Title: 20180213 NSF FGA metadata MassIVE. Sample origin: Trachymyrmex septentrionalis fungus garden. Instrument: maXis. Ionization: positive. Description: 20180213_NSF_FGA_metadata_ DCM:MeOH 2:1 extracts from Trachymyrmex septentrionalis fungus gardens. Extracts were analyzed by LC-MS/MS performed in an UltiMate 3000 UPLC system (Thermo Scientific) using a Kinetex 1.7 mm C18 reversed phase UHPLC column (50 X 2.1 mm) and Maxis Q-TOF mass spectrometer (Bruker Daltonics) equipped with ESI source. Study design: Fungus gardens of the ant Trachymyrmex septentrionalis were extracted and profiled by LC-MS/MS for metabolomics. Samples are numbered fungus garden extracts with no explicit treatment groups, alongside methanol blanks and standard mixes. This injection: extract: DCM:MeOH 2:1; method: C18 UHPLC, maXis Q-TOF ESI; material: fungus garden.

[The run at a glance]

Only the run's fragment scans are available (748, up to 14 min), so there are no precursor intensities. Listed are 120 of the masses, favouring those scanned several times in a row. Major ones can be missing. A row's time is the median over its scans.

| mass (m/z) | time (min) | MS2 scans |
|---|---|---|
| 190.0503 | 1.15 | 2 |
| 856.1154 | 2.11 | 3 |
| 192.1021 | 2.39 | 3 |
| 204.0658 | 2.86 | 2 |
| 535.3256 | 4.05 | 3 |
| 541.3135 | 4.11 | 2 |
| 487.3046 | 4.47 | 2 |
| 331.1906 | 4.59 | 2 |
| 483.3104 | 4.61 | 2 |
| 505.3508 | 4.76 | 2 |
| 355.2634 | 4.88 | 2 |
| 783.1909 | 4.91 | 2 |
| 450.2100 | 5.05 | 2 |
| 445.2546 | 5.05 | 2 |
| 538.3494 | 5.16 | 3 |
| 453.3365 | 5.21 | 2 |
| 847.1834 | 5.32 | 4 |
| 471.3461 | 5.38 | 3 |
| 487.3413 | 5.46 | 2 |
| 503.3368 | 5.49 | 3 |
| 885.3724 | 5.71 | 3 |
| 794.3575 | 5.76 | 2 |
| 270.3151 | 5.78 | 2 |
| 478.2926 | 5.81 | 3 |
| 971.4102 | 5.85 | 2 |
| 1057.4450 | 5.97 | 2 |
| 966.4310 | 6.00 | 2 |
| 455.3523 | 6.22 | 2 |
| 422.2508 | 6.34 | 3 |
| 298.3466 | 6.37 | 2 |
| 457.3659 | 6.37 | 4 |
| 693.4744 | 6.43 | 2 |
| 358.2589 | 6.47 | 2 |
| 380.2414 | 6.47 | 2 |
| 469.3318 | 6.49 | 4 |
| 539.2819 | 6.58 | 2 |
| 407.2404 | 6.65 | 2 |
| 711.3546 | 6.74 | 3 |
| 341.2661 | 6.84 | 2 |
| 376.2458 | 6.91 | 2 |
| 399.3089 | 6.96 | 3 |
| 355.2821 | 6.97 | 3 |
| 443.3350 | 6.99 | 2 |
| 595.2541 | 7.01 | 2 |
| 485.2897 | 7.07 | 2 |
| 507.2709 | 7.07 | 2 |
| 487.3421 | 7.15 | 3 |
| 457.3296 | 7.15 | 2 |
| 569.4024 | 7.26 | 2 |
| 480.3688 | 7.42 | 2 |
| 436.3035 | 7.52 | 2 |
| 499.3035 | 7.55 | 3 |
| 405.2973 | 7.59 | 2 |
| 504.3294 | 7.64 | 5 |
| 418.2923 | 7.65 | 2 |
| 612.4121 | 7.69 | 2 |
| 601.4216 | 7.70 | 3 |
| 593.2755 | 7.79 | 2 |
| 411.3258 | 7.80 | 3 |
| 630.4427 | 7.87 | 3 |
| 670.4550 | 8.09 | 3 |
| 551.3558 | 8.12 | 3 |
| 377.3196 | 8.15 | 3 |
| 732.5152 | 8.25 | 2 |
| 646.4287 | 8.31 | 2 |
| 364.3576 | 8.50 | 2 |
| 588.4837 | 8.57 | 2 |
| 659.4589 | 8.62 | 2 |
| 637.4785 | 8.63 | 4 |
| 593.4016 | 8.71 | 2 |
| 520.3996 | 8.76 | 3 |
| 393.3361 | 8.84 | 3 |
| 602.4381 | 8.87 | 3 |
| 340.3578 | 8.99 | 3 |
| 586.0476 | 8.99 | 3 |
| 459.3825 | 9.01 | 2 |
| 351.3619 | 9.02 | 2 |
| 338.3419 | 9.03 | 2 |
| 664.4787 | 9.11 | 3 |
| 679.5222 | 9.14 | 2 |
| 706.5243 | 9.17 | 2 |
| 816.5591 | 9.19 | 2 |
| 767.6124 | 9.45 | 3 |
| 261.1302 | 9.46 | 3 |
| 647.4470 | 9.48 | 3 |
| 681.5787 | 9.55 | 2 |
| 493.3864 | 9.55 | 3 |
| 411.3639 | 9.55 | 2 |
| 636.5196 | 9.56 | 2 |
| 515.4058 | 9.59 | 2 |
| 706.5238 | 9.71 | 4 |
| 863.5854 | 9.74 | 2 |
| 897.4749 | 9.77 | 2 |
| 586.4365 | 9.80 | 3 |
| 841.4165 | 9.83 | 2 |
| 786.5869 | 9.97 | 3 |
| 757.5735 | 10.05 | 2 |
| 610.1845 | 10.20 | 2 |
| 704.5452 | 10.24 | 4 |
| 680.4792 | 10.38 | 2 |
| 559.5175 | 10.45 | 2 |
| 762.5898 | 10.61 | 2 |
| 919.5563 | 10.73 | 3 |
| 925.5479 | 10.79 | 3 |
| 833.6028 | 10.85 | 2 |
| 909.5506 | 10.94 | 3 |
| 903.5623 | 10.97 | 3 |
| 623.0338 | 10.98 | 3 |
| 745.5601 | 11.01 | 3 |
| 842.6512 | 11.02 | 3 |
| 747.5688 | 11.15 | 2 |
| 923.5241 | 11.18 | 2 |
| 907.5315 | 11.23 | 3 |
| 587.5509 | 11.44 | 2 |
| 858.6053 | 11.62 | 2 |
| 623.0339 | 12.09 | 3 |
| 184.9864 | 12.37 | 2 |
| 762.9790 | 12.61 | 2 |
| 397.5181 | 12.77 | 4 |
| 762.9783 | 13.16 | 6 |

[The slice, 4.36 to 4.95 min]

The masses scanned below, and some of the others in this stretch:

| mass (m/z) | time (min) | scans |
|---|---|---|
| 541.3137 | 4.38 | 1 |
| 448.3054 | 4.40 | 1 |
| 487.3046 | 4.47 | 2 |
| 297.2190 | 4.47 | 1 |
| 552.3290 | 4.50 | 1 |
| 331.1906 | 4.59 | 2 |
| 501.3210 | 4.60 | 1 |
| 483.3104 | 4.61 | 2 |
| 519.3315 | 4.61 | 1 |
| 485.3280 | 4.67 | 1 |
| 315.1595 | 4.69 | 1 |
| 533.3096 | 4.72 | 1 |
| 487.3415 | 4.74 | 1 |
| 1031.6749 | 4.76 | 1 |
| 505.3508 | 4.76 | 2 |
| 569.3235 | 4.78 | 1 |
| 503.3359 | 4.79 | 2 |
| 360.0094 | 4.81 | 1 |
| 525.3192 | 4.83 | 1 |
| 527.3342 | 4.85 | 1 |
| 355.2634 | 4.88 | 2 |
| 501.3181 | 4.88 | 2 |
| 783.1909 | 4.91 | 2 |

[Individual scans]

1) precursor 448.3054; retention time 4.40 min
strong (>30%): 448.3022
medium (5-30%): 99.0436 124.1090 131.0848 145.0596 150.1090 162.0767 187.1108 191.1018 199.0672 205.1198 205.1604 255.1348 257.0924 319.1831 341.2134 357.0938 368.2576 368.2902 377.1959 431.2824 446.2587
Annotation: Tentative composition C26H42NO5+.

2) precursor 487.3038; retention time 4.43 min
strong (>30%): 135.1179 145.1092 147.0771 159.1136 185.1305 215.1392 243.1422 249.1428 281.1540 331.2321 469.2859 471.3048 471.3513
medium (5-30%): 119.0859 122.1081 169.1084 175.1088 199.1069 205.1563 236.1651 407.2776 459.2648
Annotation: Tentative composition C29H43O6+. This scan alone may not settle the call. Some main peaks are unassigned, so the spectrum may be mixed.

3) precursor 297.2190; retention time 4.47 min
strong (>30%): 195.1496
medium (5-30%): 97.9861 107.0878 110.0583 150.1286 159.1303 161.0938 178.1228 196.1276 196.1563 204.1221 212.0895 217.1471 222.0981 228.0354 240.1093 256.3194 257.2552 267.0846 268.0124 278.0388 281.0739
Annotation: Tentative composition C16H29N2O3+. This scan alone may not settle the call.

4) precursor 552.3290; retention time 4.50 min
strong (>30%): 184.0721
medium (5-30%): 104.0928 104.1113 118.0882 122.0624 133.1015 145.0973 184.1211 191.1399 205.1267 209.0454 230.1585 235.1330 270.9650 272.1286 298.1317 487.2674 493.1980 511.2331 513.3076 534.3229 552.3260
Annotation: Tentative composition C26H51NO9P+.

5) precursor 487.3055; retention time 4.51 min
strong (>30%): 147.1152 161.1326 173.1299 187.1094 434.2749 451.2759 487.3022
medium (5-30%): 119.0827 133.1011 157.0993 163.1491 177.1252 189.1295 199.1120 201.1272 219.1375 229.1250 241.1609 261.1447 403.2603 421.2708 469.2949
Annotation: Losses from the precursor: H2O to 469.2949. Tentative composition C29H43O6+.

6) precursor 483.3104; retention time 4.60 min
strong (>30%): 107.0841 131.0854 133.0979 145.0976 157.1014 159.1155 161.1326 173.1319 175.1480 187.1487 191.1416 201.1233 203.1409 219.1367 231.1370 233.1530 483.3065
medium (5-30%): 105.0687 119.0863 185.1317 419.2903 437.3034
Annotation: Peaks explained: 219.1367 C14H19O2+, 187.1487 C14H19+, 175.1480 C13H19+, 173.1319 C13H17+, 159.1155 C12H15+, 157.1014 C12H13+. The ion is C30H43O5+.

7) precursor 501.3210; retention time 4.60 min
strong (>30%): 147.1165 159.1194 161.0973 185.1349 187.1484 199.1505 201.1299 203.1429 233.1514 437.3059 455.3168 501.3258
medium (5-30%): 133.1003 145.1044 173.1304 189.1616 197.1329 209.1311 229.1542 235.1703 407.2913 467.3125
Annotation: Losses from the precursor: CH2O2 to 455.3168, CH2O2 + H2O to 437.3059. Small ions: 147.1165 C11H15+.

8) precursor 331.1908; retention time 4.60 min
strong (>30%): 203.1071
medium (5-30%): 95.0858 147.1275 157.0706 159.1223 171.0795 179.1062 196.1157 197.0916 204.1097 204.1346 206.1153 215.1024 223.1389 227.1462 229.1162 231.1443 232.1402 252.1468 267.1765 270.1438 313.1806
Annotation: Losses from the precursor: H2O to 313.1806, CH2O2 + H2O to 267.1765. Likely formula C20H26O4 ([M+H]+, ion C20H27O4+). Some main peaks are unassigned, so the spectrum may be mixed.

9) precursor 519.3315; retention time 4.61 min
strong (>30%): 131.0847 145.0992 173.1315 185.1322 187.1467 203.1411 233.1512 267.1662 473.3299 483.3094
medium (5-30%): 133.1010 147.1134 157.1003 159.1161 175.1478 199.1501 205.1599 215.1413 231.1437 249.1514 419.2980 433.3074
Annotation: Likely formula C30H46O7 ([M+H]+, ion C30H47O7+).
Possible structures for C30H46O7 [M+H]+ (probability): 0.07 jaligonic acid, CC1(C(=O)O)CCC2(C(=O)O)CCC3(C)C(=CCC4C5(C)CC(O)C(O)C(C)(CO)C5CCC43C)C2C1; 0.03 Corosin, CC1CCC2(C(=O)O)CCC3(C)C(=CCC4C5(C)CC(O)C(O)C(C)(C(=O)O)C5CCC43C)C2C1(C)O; 0.90 something else

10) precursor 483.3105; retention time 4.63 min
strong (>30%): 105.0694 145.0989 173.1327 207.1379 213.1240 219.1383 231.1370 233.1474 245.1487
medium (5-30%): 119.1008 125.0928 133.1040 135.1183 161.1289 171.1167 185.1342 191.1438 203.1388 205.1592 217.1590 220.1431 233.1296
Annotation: Appears at about the same time as scan 9, and together they fit one molecule, C30H46O7, as [M+H]+ there and [M+H-2H2O]+ here. That would make the ion C30H43O5+.

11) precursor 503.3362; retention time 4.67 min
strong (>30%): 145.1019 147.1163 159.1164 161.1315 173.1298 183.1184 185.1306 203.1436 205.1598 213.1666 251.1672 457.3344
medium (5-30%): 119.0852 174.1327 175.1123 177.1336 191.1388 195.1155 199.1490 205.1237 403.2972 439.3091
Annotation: Likely formula C30H46O6 ([M+H]+, ion C30H47O6+).

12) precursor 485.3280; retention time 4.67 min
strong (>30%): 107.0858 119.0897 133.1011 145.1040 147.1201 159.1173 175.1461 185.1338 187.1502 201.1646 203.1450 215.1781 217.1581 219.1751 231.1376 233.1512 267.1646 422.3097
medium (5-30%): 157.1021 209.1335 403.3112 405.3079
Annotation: Peaks explained: 233.1512 C15H21O2+, 231.1376 C15H19O2+, 201.1646 C15H21+, 159.1173 C12H15+, 133.1011 C10H13+, 107.0858 C8H11+. Tentative composition C30H45O5+.

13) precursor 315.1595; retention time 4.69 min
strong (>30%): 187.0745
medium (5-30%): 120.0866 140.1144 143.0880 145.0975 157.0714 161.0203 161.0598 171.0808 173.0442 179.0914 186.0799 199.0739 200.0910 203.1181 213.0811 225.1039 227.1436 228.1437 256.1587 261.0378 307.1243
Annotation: Likely formula C19H22O4 ([M+H]+, ion C19H23O4+).
Possible structures for C19H22O4 [M+H]+ (probability): 0.18 CC(=O)c1ccc2c(c1)C(=O)CC1C(C)(C(=O)O)CCCC21C; 0.82 something else

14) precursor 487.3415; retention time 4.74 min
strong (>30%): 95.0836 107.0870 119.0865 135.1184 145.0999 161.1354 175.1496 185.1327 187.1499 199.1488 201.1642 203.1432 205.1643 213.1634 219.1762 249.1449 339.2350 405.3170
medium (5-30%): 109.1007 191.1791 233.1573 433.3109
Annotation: Losses from the precursor: 3 H2O to 433.3109. Likely formula C30H46O5 ([M+H]+, ion C30H47O5+).

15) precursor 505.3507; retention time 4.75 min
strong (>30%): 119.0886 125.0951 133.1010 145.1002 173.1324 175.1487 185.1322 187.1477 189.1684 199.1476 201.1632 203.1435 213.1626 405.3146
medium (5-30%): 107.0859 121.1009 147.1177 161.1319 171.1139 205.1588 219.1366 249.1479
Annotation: Likely formula C30H48O6 ([M+H]+, ion C30H49O6+).

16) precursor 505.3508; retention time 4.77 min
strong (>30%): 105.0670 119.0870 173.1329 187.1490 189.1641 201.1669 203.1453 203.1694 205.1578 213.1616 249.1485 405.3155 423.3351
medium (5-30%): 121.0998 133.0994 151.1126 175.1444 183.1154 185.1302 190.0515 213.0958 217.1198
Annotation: The ion is C30H49O6+.

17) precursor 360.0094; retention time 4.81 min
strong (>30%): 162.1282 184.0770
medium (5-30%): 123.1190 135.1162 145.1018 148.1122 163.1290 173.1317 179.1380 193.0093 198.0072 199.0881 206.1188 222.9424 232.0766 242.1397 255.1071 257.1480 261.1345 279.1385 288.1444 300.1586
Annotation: Small ions: 148.1122 C10H14N+, 145.1018 C11H13+, 135.1162 C10H15+.

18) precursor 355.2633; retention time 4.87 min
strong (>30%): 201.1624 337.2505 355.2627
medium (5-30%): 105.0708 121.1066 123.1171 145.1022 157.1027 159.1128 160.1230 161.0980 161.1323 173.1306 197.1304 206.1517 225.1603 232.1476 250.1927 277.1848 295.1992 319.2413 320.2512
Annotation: Assigned ions: 337.2505 C24H33O+, 201.1624 C15H21+, 161.1323 C12H17+, 123.1171 C9H15+. The ion is C24H35O2+.

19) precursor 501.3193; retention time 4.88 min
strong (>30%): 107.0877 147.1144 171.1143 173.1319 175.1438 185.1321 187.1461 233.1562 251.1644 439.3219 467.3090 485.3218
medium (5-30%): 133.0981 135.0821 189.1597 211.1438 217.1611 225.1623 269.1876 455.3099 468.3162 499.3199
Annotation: Fragment formulas: 439.3219 C29H43O3+, 251.1644 C15H23O3+, 187.1461 C14H19+, 185.1321 C14H17+. Tentative composition C30H45O6+. Some main peaks are unassigned, so the spectrum may be mixed.

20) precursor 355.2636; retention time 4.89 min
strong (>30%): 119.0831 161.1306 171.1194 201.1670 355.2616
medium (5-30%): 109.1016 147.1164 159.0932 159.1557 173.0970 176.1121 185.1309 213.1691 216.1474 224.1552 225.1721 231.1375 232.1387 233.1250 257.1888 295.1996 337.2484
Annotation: Assigned product ions: 173.0970 C12H13O+, 109.1016 C8H13+. The ion is C24H35O2+. Some main peaks are unassigned, so the spectrum may be mixed.

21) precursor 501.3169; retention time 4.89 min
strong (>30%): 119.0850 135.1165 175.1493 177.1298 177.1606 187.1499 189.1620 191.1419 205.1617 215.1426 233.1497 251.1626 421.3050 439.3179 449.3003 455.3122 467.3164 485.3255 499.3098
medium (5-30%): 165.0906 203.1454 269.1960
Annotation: Losses from the precursor: CH2O2 to 455.3122. Tentative composition C30H45O6+. This scan alone may not settle the call.

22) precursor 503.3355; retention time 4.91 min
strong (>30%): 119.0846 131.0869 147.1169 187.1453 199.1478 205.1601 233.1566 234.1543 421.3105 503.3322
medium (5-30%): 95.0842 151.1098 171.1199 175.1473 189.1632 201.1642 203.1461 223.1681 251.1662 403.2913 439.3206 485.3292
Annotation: Losses from the precursor: CH2O2 + H2O to 439.3206. Peaks explained: 421.3105 C29H41O2+, 201.1642 C15H21+, 199.1478 C15H19+, 189.1632 C14H21+, 147.1169 C11H15+, 119.0846 C9H11+. The ion is C30H47O6+.

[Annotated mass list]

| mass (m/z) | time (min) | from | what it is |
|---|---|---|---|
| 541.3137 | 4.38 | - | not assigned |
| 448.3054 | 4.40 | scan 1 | tentatively C26H42NO5+ |
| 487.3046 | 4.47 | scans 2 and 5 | tentatively C29H43O6+ (the spectrum may be mixed) |
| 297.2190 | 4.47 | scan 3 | tentatively C16H29N2O3+ |
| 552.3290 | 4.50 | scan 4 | tentatively C26H51NO9P+ |
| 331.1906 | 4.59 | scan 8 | probably C20H26O4 [M+H]+ (the spectrum may be mixed) |
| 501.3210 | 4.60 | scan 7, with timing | probably [M+H-H2O]+ of the molecule that gives 519.3315 (C30H46O7) |
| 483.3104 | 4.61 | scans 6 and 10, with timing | probably [M+H-2H2O]+ of the molecule that gives 519.3315 (C30H46O7) |
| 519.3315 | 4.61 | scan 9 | probably C30H46O7 [M+H]+ |
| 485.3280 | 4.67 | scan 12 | tentatively C30H45O5+ |
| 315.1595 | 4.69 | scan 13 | probably C19H22O4 [M+H]+ |
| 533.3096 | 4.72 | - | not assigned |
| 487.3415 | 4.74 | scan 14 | probably C30H46O5 [M+H]+ |
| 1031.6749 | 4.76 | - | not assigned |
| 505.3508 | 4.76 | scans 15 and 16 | probably C30H48O6 [M+H]+ |
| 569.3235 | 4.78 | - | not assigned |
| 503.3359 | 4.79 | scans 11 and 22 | probably C30H46O6 [M+H]+ |
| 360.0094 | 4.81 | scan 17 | not assigned |
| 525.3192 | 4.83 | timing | probably [M+Na]+ of the molecule that gives 503.3359 (C30H46O6) |
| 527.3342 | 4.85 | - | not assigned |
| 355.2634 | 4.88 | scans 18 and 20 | C24H35O2+ |
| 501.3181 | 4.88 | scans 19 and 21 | tentatively C30H45O6+ (the spectrum may be mixed) |
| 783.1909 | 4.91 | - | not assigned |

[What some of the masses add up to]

- At 4.61 min, 3 masses probably come from one molecule, C30H46O7: 519.3315 [M+H]+, 501.3210 [M+H-H2O]+ and 483.3104 [M+H-2H2O]+.
- At 4.79 min, 2 masses probably come from one molecule, C30H46O6: 503.3359 [M+H]+ and 525.3192 [M+Na]+.